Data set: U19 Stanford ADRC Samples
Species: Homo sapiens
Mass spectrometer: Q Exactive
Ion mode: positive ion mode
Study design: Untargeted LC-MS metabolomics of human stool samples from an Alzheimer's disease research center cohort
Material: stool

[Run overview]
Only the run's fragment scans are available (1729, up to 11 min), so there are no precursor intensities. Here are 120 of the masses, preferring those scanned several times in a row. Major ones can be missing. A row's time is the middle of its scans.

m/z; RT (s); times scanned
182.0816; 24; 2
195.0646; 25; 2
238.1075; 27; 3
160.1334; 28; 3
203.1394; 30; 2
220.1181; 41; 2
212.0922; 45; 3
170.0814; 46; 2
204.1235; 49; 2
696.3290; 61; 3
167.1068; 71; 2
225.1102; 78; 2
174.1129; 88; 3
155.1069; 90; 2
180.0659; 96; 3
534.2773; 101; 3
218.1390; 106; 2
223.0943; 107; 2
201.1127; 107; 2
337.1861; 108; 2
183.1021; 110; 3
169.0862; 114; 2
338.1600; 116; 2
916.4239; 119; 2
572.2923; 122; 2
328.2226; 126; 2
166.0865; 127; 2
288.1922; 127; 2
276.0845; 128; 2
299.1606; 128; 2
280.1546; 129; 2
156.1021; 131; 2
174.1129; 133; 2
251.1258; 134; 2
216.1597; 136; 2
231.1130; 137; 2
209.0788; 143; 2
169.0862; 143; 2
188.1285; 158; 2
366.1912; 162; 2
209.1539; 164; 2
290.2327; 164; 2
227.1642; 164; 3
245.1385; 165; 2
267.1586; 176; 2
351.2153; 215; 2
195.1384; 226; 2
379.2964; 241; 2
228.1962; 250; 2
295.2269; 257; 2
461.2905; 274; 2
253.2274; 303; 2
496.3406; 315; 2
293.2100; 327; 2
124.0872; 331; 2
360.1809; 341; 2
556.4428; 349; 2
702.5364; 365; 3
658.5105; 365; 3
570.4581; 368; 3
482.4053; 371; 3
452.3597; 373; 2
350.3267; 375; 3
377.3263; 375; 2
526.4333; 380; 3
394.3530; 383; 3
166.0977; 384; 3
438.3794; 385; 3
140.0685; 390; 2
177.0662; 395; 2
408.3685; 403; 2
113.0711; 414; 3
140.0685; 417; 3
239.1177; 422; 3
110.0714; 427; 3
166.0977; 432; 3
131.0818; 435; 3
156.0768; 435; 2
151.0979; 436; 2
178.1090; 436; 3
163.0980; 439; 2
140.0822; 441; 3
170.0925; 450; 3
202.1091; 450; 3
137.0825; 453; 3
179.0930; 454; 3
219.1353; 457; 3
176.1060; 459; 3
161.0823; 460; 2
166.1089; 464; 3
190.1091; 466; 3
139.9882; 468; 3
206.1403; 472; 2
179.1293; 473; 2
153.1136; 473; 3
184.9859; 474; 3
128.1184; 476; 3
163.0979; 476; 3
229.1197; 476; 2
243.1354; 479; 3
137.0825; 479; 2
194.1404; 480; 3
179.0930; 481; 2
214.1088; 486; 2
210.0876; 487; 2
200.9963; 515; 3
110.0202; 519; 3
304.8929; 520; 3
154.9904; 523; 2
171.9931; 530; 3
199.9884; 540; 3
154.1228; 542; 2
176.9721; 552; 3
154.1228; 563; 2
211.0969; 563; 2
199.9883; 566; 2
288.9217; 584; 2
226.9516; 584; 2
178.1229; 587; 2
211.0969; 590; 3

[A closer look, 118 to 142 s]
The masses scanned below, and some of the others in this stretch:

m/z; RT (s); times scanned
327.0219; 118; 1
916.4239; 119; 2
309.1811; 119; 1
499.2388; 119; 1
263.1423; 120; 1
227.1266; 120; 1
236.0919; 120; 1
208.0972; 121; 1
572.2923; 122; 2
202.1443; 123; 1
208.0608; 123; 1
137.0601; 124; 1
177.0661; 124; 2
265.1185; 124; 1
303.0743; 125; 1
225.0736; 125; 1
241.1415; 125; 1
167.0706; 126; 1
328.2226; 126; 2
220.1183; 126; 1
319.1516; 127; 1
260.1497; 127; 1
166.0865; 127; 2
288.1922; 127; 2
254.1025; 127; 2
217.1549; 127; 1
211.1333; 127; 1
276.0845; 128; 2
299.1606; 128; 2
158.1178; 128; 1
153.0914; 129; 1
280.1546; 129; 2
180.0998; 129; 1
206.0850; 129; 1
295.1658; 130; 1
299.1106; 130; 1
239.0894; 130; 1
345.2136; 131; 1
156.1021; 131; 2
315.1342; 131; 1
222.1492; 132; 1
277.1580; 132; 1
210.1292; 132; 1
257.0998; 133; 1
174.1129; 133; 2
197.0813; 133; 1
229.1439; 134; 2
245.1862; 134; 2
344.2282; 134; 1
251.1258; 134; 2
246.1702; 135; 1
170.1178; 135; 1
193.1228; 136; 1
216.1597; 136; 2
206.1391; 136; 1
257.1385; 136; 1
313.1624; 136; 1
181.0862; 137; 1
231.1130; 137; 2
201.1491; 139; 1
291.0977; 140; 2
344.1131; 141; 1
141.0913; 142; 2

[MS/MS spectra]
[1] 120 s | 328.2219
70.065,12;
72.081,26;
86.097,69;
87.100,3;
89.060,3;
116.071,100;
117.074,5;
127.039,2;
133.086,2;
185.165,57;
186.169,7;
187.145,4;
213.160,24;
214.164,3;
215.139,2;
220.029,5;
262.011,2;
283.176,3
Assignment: C16H30N3O4+; most likely C16H29N3O4 as [M+H]+. No structure assigned.
Peak formulas, by exact mass: 213.160 = C11H21N2O2+; 187.145 = C9H19N2O2+; 185.165 = C10H21N2O+; 116.071 = C5H10NO2+; 86.097 = C5H12N+; 72.081 = C4H10N+; 70.065 = C4H8N+
Chance of each structure for C16H29N3O4 [M+H]+: 10% Ile-Val-Pro, CCC(C)C(N)C(=O)NC(C(=O)N1CCCC1C(=O)O)C(C)C; 8% Val-Ile-Pro, CCC(C)C(NC(=O)C(N)C(C)C)C(=O)N1CCCC1C(=O)O; 6% Leu-Val-Pro, CC(C)CC(N)C(=O)NC(C(=O)N1CCCC1C(=O)O)C(C)C; 4% Val-Leu-Pro, CC(C)CC(NC(=O)C(N)C(C)C)C(=O)N1CCCC1C(=O)O; 72% none of these

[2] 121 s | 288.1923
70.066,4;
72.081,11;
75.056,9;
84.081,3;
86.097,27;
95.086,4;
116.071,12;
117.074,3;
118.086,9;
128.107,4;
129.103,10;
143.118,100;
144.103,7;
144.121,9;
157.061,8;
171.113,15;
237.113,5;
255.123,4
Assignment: C13H26N3O4+; most likely C13H25N3O4 as [M+H]+. No structure assigned.
Peak formulas, by exact mass: 171.113 = C8H15N2O2+; 157.061 = C6H9N2O3+; 144.103 = C7H14NO2+; 143.118 = C7H15N2O+; 129.103 = C6H13N2O+; 118.086 = C5H12NO2+; 116.071 = C5H10NO2+; 86.097 = C5H12N+; 75.056 = C2H7N2O+; 72.081 = C4H10N+; 70.066 = C4H8N+
Chance of each structure for C13H25N3O4 [M+H]+: 17% Gly-Ile-Val, CCC(C)C(NC(=O)CN)C(=O)NC(C(=O)O)C(C)C; 9% Gly-Leu-Val, CC(C)CC(NC(=O)CN)C(=O)NC(C(=O)O)C(C)C; 3% Gly-Val-Ile, CCC(C)C(NC(=O)C(NC(=O)CN)C(C)C)C(=O)O; 71% none of these

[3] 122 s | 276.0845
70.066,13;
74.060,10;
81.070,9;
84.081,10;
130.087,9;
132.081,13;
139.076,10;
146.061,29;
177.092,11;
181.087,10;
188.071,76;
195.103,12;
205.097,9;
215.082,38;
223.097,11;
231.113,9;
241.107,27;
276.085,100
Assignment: C12H15NNaO5+; most likely C12H15NO5 as [M+Na]+. No structure assigned. Likely class: Carboxylic acids and derivatives. Another ion of the same compound would help confirm this.
Peak formulas, by exact mass: 276.085 = C12H15NNaO5+ (precursor); 223.097 = C12H15O4+ (loss of NNaO); 195.103 = C11H15O3+ (loss of CNNaO2); 188.071 = C11H10NO2+; 181.087 = C10H13O3+ (loss of C2H2NNaO2); 177.092 = C11H13O2+ (loss of CH2NNaO3); 146.061 = C9H8NO+; 139.076 = C8H11O2+; 132.081 = C9H10N+; 130.087 = C6H12NO2+; 84.081 = C5H10N+; 81.070 = C6H9+; 74.060 = C3H8NO+; 70.066 = C4H8N+

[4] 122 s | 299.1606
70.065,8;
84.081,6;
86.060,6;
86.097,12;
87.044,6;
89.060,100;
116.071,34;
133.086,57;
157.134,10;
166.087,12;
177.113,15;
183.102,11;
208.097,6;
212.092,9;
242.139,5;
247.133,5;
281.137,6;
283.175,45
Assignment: Ion formula probably C14H23N2O5+. Another ion of the same compound would help confirm this.
Peak formulas, by exact mass: 242.139 = C12H20NO4+ (loss of C2H3NO); 212.092 = C10H14NO4+ (loss of C4H9NO); 208.097 = C11H14NO3+ (loss of C3H9NO2); 183.102 = C10H15O3+; 177.113 = C8H17O4+; 166.087 = C9H12NO2+; 157.134 = C8H17N2O+; 133.086 = C6H13O3+; 116.071 = C5H10NO2+; 89.060 = C4H9O2+; 87.044 = C4H7O2+; 86.097 = C5H12N+; 86.060 = C4H8NO+; 84.081 = C5H10N+; 70.065 = C4H8N+

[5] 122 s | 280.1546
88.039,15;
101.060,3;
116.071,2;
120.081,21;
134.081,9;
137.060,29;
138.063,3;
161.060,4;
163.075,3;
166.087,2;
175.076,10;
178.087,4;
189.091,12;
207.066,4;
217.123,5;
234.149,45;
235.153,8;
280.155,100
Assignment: Composition C15H22NO4+; not identified further.
Peak formulas, by exact mass: 280.155 = C15H22NO4+ (precursor); 234.149 = C14H20NO2+ (loss of CH2O2); 217.123 = C14H17O2+ (loss of CH5NO2); 207.066 = C11H11O4+ (loss of C4H11N); 189.091 = C12H13O2+ (loss of C3H9NO2); 178.087 = C10H12NO2+; 175.076 = C11H11O2+; 166.087 = C9H12NO2+; 163.075 = C10H11O2+; 161.060 = C10H9O2+; 137.060 = C8H9O2+; 134.081 = C5H12NO3+; 120.081 = C8H10N+; 116.071 = C5H10NO2+; 101.060 = C5H9O2+; 88.039 = C3H6NO2+

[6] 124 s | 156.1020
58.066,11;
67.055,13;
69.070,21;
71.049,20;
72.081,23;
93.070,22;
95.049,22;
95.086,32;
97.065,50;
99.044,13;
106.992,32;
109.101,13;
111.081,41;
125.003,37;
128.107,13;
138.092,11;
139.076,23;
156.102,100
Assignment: C8H14NO2+; most likely C8H13NO2 as [M+H]+. No structure assigned.
Peak formulas, by exact mass: 156.102 = C8H14NO2+ (precursor); 139.076 = C8H11O2+ (loss of NH3); 138.092 = C8H12NO+ (loss of H2O); 128.107 = C7H14NO+ (loss of CO); 111.081 = C7H11O+ (loss of CH3NO); 99.044 = C5H7O2+ (loss of C3H7N); 97.065 = C6H9O+ (loss of C2H5NO); 95.086 = C7H11+ (loss of CH3NO2); 95.049 = C6H7O+ (loss of C2H7NO); 93.070 = C7H9+ (loss of CH5NO2); 72.081 = C4H10N+ (loss of C4H4O2); 71.049 = C4H7O+ (loss of C4H7NO); 69.070 = C5H9+ (loss of C3H5NO2); 67.055 = C5H7+ (loss of C3H7NO2); 58.066 = C3H8N+ (loss of C5H6O2)

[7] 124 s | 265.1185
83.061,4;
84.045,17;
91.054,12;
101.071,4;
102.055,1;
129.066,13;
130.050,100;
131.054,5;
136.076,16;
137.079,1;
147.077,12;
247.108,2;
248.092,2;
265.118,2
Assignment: [M+H]+, C13H16N2O4, NC(=O)CCC(NC(=O)Cc1ccccc1)C(=O)O, Phenylacetylglutamine [level 2]. Compound class: Organic acids and derivatives > Carboxylic acids and derivatives.
Peak formulas, by exact mass: 265.118 = C13H17N2O4+ (precursor); 248.092 = C13H14NO4+ (loss of NH3); 247.108 = C13H15N2O3+ (loss of H2O); 147.077 = C5H11N2O3+ from *NC(CCC(N)=O)C(=O)O; 136.076 = C8H10NO+ from *NC(=O)Cc1ccccc1; 130.050 = C5H8NO3+ from *C(CCC(N)=O)C(=O)O; 129.066 = C5H9N2O2+; 102.055 = C4H8NO2+; 101.071 = C4H9N2O+; 91.054 = C7H7+ benzyl/tropylium; 84.045 = C4H6NO+; 83.061 = C4H7N2+

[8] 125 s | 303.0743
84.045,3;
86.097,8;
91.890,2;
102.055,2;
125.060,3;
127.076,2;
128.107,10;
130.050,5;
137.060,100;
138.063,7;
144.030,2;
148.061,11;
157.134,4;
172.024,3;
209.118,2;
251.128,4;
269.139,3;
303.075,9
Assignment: Elutes with scan 7, and together they fit one molecule, C13H16N2O4, as [M+H]+ there and [M+K]+ here. [M+K]+ of C13H16N2O4, probably Phenylacetylglutamine, NC(=O)CCC(NC(=O)Cc1ccccc1)C(=O)O. Likely class: Carboxylic acids and derivatives. Another ion of the same compound would help confirm this.
Peak formulas, by exact mass: 303.075 = C13H16KN2O4+ (precursor); 148.061 = C5H10NO4+; 137.060 = C8H9O2+; 130.050 = C5H8NO3+ from *C(CCC(N)=O)C(=O)O; 128.107 = C7H14NO+; 86.097 = C5H12N+

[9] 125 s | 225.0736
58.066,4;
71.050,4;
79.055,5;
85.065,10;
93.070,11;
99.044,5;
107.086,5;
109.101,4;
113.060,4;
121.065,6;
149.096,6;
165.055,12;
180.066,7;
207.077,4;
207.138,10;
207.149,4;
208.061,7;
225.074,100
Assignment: C9H14NaO5+; most likely C9H14O5 as [M+Na]+. No structure assigned.
Peak formulas, by exact mass: 225.074 = C9H14NaO5+ (precursor); 165.055 = C9H9O3+; 121.065 = C8H9O+; 113.060 = C6H9O2+; 107.086 = C8H11+; 99.044 = C5H7O2+; 93.070 = C7H9+; 85.065 = C5H9O+; 79.055 = C6H7+; 71.050 = C4H7O+

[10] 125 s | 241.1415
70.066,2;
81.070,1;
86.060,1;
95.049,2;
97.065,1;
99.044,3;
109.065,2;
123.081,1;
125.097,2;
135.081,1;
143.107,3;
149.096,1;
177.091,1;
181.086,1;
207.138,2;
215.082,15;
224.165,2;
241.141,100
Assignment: Fragments with one fitting formula: 143.107 C8H15O2+, 70.066 C4H8N+.

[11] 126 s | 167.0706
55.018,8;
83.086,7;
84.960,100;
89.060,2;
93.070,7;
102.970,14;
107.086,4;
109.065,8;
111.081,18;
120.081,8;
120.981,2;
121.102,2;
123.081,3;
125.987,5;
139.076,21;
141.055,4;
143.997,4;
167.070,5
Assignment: Composition C9H11O3+; not identified further. Much of the strong signal is not assigned to this ion.

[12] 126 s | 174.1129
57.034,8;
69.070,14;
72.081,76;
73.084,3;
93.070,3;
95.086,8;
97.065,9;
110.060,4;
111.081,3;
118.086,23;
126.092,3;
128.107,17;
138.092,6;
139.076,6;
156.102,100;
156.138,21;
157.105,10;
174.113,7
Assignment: C8H16NO3+; most likely C8H15NO3 as [M+H]+. No structure assigned.
Peak formulas, by exact mass: 174.113 = C8H16NO3+ (precursor); 156.102 = C8H14NO2+ (loss of H2O); 139.076 = C8H11O2+ (loss of H2O + NH3); 138.092 = C8H12NO+ (loss of 2 H2O); 128.107 = C7H14NO+ (loss of CH2O2); 118.086 = C5H12NO2+ (loss of C3H4O); 97.065 = C6H9O+ (loss of C2H7NO2); 95.086 = C7H11+ (loss of CH5NO3); 72.081 = C4H10N+; 69.070 = C5H9+; 57.034 = C3H5O+

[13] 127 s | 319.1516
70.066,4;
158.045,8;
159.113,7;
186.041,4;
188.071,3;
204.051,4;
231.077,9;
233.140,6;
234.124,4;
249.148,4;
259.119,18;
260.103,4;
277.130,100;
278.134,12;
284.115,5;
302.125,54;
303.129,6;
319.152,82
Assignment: Ion formula probably C14H19N6O3+. A better scan would help confirm this.
Peak formulas, by exact mass: 319.152 = C14H19N6O3+ (precursor); 302.125 = C14H16N5O3+ (loss of NH3); 284.115 = C14H14N5O2+ (loss of H2O + NH3); 277.130 = C13H17N4O3+ (loss of CH2N2); 259.119 = C13H15N4O2+ (loss of CH4N2O); 234.124 = C12H16N3O2+ (loss of C2H3N3O); 233.140 = C12H17N4O+ (loss of C2H2N2O2); 231.077 = C12H11N2O3+ (loss of C2H8N4); 159.113 = C7H15N2O2+; 70.066 = C4H8N+

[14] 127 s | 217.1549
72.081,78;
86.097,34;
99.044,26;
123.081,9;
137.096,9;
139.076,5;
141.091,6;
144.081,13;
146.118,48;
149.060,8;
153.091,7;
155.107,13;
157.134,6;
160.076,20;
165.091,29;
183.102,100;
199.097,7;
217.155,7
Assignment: C10H21N2O3+; most likely C10H20N2O3 as [M+H]+. No structure assigned. Likely class: Carboxylic acids and derivatives.
Peak formulas, by exact mass: 217.155 = C10H21N2O3+ (precursor); 157.134 = C8H17N2O+ (loss of C2H4O2); 155.107 = C9H15O2+ (loss of CH6N2O); 153.091 = C9H13O2+; 146.118 = C7H16NO2+ (loss of C3H5NO); 141.091 = C8H13O2+ (loss of C2H8N2O); 139.076 = C8H11O2+; 137.096 = C9H13O+; 123.081 = C8H11O+; 99.044 = C5H7O2+; 86.097 = C5H12N+; 72.081 = C4H10N+

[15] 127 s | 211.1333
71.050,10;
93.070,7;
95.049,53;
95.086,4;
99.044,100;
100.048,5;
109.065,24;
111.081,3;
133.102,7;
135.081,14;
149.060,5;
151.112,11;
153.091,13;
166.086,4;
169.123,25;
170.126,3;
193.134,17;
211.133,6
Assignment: Composition C12H19O3+; not identified further.
Peak formulas, by exact mass: 211.133 = C12H19O3+ (precursor); 169.123 = C10H17O2+ (loss of C2H2O); 153.091 = C9H13O2+ (loss of C3H6O); 151.112 = C10H15O+ (loss of C2H4O2); 149.060 = C9H9O2+; 135.081 = C9H11O+ (loss of C3H8O2); 133.102 = C10H13+ (loss of C2H6O3); 109.065 = C7H9O+; 99.044 = C5H7O2+; 95.049 = C6H7O+; 93.070 = C7H9+; 71.050 = C4H7O+

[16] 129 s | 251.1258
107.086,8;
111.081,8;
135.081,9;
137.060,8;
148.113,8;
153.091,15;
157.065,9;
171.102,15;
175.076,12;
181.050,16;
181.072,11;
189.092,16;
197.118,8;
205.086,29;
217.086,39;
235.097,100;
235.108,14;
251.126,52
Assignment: Composition C12H20NaO4+; not identified further. Another ion of the same compound would help confirm this.

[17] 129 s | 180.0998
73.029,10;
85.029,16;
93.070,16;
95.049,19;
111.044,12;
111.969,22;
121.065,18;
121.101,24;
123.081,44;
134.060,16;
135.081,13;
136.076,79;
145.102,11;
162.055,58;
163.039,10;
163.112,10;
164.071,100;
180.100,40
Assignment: Composition C8H15NNaO2+; not identified further. Another ion of the same compound would help confirm this.

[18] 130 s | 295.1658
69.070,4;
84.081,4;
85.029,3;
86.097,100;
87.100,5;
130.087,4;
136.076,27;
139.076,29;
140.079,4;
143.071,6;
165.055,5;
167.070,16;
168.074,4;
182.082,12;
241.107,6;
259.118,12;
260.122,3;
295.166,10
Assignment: [M+H]+ of C15H22N2O4; probably H-Leu-Tyr-OH, CC(C)CC(N)C(=O)NC(Cc1ccc(O)cc1)C(=O)O or a near isomer.
Peak formulas, by exact mass: 295.166 = C15H23N2O4+ (precursor); 182.082 = C9H12NO3+; 167.070 = C9H11O3+; 165.055 = C9H9O3+; 143.071 = C7H11O3+; 139.076 = C8H11O2+; 136.076 = C8H10NO+; 130.087 = C6H12NO2+; 86.097 = C5H12N+; 69.070 = C5H9+
Chance of each structure for C15H22N2O4 [M+H]+: 33% H-Leu-Tyr-OH, CC(C)CC(N)C(=O)NC(Cc1ccc(O)cc1)C(=O)O; 10% Ile-Tyr, CCC(C)C(N)C(=O)NC(Cc1ccc(O)cc1)C(=O)O; 57% none of these

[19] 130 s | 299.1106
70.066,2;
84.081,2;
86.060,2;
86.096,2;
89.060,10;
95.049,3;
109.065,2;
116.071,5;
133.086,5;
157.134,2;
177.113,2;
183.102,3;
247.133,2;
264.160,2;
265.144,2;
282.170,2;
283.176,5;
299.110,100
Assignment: Fragments with one fitting formula: 133.086 C6H13O3+, 116.071 C5H10NO2+, 109.065 C7H9O+, 95.049 C6H7O+, 89.060 C4H9O2+, 86.096 C5H12N+, 86.060 C4H8NO+, 84.081 C5H10N+, 70.066 C4H8N+.

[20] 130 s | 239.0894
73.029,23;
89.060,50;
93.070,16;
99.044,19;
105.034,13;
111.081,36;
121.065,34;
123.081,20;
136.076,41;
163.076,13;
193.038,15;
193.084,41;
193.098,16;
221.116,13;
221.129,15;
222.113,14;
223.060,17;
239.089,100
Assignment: C10H16NaO5+; most likely C10H16O5 as [M+Na]+. No structure assigned. Another ion of the same compound would help confirm this.
Peak formulas, by exact mass: 239.089 = C10H16NaO5+ (precursor); 193.084 = C9H14NaO3+ (loss of CH2O2); 163.076 = C10H11O2+; 123.081 = C8H11O+; 121.065 = C8H9O+; 111.081 = C7H11O+; 105.034 = C7H5O+; 99.044 = C5H7O2+; 93.070 = C7H9+; 89.060 = C4H9O2+; 73.029 = C3H5O2+

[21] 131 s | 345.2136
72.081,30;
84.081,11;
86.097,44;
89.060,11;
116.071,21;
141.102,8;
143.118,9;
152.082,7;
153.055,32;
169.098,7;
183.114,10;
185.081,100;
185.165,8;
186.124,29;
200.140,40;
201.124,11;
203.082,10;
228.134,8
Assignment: C15H29N4O5+; most likely C15H28N4O5 as [M+H]+. No structure assigned. A better scan would help confirm this.
Peak formulas, by exact mass: 228.134 = C10H18N3O3+; 201.124 = C9H17N2O3+; 200.140 = C9H18N3O2+; 186.124 = C8H16N3O2+; 185.165 = C10H21N2O+; 185.081 = C9H13O4+; 183.114 = C9H15N2O2+; 169.098 = C8H13N2O2+; 153.055 = C8H9O3+; 152.082 = C7H10N3O+; 143.118 = C7H15N2O+; 141.102 = C7H13N2O+; 116.071 = C5H10NO2+; 89.060 = C4H9O2+; 86.097 = C5H12N+; 84.081 = C5H10N+; 72.081 = C4H10N+
Chance of each structure for C15H28N4O5 [M+H]+: 15% Val-Asn-Ile, CCC(C)C(NC(=O)C(CC(N)=O)NC(=O)C(N)C(C)C)C(=O)O; 4% Val-Asn-Leu, CC(C)CC(NC(=O)C(CC(N)=O)NC(=O)C(N)C(C)C)C(=O)O; 81% none of these

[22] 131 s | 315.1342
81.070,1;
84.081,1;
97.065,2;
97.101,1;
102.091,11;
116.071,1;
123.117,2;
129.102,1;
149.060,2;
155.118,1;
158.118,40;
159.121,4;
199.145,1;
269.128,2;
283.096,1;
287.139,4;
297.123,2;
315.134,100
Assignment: Composition C17H19N2O4+; not identified further.

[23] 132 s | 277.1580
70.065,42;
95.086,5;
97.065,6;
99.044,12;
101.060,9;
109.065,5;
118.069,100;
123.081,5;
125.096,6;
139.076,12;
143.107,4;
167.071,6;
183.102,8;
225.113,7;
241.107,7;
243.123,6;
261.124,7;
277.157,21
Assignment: C12H25N2O3S+; most likely C12H24N2O3S as [M+H]+. No structure assigned. Likely class: Carboxylic acids and derivatives. A better scan would help confirm this.
Peak formulas, by exact mass: 277.157 = C12H25N2O3S+ (precursor); 183.102 = C10H15O3+; 143.107 = C8H15O2+; 139.076 = C8H11O2+; 125.096 = C8H13O+; 123.081 = C8H11O+; 118.069 = C5H12NS+; 109.065 = C7H9O+; 101.060 = C5H9O2+; 99.044 = C5H7O2+; 97.065 = C6H9O+; 95.086 = C7H11+; 70.065 = C4H8N+

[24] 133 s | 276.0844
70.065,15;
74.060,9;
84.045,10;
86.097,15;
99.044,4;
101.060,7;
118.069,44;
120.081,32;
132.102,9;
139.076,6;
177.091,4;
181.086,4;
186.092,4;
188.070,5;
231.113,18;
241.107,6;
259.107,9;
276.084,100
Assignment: C12H15NNaO5+; most likely C12H15NO5 as [M+Na]+. No structure assigned. Another ion of the same compound would help confirm this.
Peak formulas, by exact mass: 276.084 = C12H15NNaO5+ (precursor); 181.086 = C10H13O3+ (loss of C2H2NNaO2); 177.091 = C11H13O2+ (loss of CH2NNaO3); 139.076 = C8H11O2+; 120.081 = C8H10N+; 101.060 = C5H9O2+; 99.044 = C5H7O2+; 86.097 = C5H12N+; 84.045 = C4H6NO+; 74.060 = C3H8NO+; 70.065 = C4H8N+

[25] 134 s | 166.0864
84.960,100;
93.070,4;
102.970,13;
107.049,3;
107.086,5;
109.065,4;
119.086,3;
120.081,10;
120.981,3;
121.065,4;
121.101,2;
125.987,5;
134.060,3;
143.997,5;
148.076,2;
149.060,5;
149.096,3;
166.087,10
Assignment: Composition C9H12NO2+; not identified further. Much of the strong signal is not assigned to this ion.

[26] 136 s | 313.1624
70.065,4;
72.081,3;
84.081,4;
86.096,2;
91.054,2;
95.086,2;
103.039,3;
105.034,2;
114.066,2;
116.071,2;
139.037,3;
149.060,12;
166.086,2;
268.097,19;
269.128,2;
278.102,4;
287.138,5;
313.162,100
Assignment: Fragments with one fitting formula: 116.071 C5H10NO2+, 114.066 C4H8N3O+, 103.039 C4H7O3+, 95.086 C7H11+, 91.054 C7H7+, 86.096 C5H12N+, 84.081 C5H10N+, 72.081 C4H10N+, 70.065 C4H8N+.

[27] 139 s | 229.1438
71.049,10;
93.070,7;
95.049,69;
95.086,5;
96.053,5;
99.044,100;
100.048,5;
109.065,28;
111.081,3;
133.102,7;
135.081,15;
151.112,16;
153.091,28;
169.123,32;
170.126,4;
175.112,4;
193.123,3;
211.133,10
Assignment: C12H21O4+; most likely C12H20O4 as [M+H]+. No structure assigned.
Peak formulas, by exact mass: 211.133 = C12H19O3+ (loss of H2O); 169.123 = C10H17O2+ (loss of C2H4O2); 153.091 = C9H13O2+ (loss of C3H8O2); 151.112 = C10H15O+ (loss of C2H6O3); 135.081 = C9H11O+; 133.102 = C10H13+; 109.065 = C7H9O+; 99.044 = C5H7O2+; 95.086 = C7H11+; 95.049 = C6H7O+; 93.070 = C7H9+; 71.049 = C4H7O+

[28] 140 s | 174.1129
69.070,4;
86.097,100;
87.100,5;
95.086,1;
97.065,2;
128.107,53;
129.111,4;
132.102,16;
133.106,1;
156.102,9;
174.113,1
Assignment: Level 2: N-acetyl-l-leucine | C8H15NO3 | [M+H]+ | CC(=O)NC(CC(C)C)C(=O)O Alternative with the same formula: N-Acetyl-D-allo-isoleucine (CCC(C)C(N=C(C)O)C(=O)O).
Peak formulas, by exact mass: 174.113 = C8H16NO3+ (precursor); 156.102 = C8H14NO2+ (loss of H2O); 132.102 = C6H14NO2+ (loss of C2H2O); 128.107 = C7H14NO+ (loss of CH2O2); 86.097 = C5H12N+ (loss of C3H4O3)

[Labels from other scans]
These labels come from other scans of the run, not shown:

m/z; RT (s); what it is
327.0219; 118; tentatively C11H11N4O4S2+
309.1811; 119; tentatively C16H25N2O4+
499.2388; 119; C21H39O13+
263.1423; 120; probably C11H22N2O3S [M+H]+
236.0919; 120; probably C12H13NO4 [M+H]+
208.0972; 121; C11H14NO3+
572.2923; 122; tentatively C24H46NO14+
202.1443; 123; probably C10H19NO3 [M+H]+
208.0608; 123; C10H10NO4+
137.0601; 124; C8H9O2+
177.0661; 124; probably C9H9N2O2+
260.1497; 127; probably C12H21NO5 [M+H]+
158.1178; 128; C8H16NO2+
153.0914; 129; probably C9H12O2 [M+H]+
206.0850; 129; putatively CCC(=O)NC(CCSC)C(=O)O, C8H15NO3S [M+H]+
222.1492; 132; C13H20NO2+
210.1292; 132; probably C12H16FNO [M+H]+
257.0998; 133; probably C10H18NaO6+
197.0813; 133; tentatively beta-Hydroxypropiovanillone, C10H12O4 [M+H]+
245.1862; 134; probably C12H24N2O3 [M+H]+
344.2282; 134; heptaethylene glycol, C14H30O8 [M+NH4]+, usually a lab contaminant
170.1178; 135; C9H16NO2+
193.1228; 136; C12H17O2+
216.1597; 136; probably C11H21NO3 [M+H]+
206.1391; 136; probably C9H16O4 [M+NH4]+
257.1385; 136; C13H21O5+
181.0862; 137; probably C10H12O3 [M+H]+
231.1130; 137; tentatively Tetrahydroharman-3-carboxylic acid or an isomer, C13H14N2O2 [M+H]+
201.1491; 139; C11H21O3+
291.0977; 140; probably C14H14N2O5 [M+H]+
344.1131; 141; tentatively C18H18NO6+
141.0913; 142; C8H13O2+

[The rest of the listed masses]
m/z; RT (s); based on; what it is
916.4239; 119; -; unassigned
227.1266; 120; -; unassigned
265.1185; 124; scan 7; putatively Phenylacetylglutamine, C13H16N2O4 [M+H]+
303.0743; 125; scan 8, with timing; probably [M+K]+ of the molecule that gives 265.1185 (putatively Phenylacetylglutamine)
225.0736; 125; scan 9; probably C9H14O5 [M+Na]+
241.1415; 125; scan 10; unassigned
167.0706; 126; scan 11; probably C9H11O3+ (the spectrum may be mixed)
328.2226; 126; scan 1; probably C16H29N3O4 [M+H]+
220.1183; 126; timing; probably [M+NH4]+ of the molecule that gives 225.0736 (C9H14O5)
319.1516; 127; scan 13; tentatively C14H19N6O3+
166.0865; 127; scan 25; probably C9H12NO2+ (the spectrum may be mixed)
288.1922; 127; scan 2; probably C13H25N3O4 [M+H]+
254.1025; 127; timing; probably [M+H]+ of the molecule that gives 276.0845 (C12H15NO5)
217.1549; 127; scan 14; probably C10H20N2O3 [M+H]+
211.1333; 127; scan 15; C12H19O3+
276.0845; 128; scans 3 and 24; probably C12H15NO5 [M+Na]+
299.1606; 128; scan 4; tentatively C14H23N2O5+
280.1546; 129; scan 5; C15H22NO4+
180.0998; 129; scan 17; probably C8H15NNaO2+
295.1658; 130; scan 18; likely H-Leu-Tyr-OH or an isomer, C15H22N2O4 [M+H]+
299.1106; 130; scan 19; unassigned
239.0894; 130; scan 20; probably C10H16O5 [M+Na]+
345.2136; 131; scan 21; probably C15H28N4O5 [M+H]+
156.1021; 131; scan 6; probably C8H13NO2 [M+H]+
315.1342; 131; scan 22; probably C17H19N2O4+
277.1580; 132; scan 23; probably C12H24N2O3S [M+H]+
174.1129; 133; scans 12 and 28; putatively N-acetyl-l-leucine or an isomer, C8H15NO3 [M+H]+
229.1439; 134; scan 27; probably C12H20O4 [M+H]+
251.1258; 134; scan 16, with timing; probably [M+Na]+ of the molecule that gives 229.1439 (C12H20O4)
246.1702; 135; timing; probably [M+NH4]+ of the molecule that gives 229.1439 (C12H20O4)
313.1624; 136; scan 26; unassigned

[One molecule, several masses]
- At 124 s, 2 masses probably come from one molecule, putatively Phenylacetylglutamine (C13H16N2O4): 265.1185 [M+H]+ and 303.0743 [M+K]+.
- At 125 s, 2 masses probably come from one molecule, C9H14O5: 225.0736 [M+Na]+ and 220.1183 [M+NH4]+.
- At 128 s, 2 masses probably come from one molecule, C12H15NO5: 276.0845 [M+Na]+ and 254.1025 [M+H]+.
- At 134 s, 3 masses probably come from one molecule, C12H20O4: 229.1439 [M+H]+, 251.1258 [M+Na]+ and 246.1702 [M+NH4]+.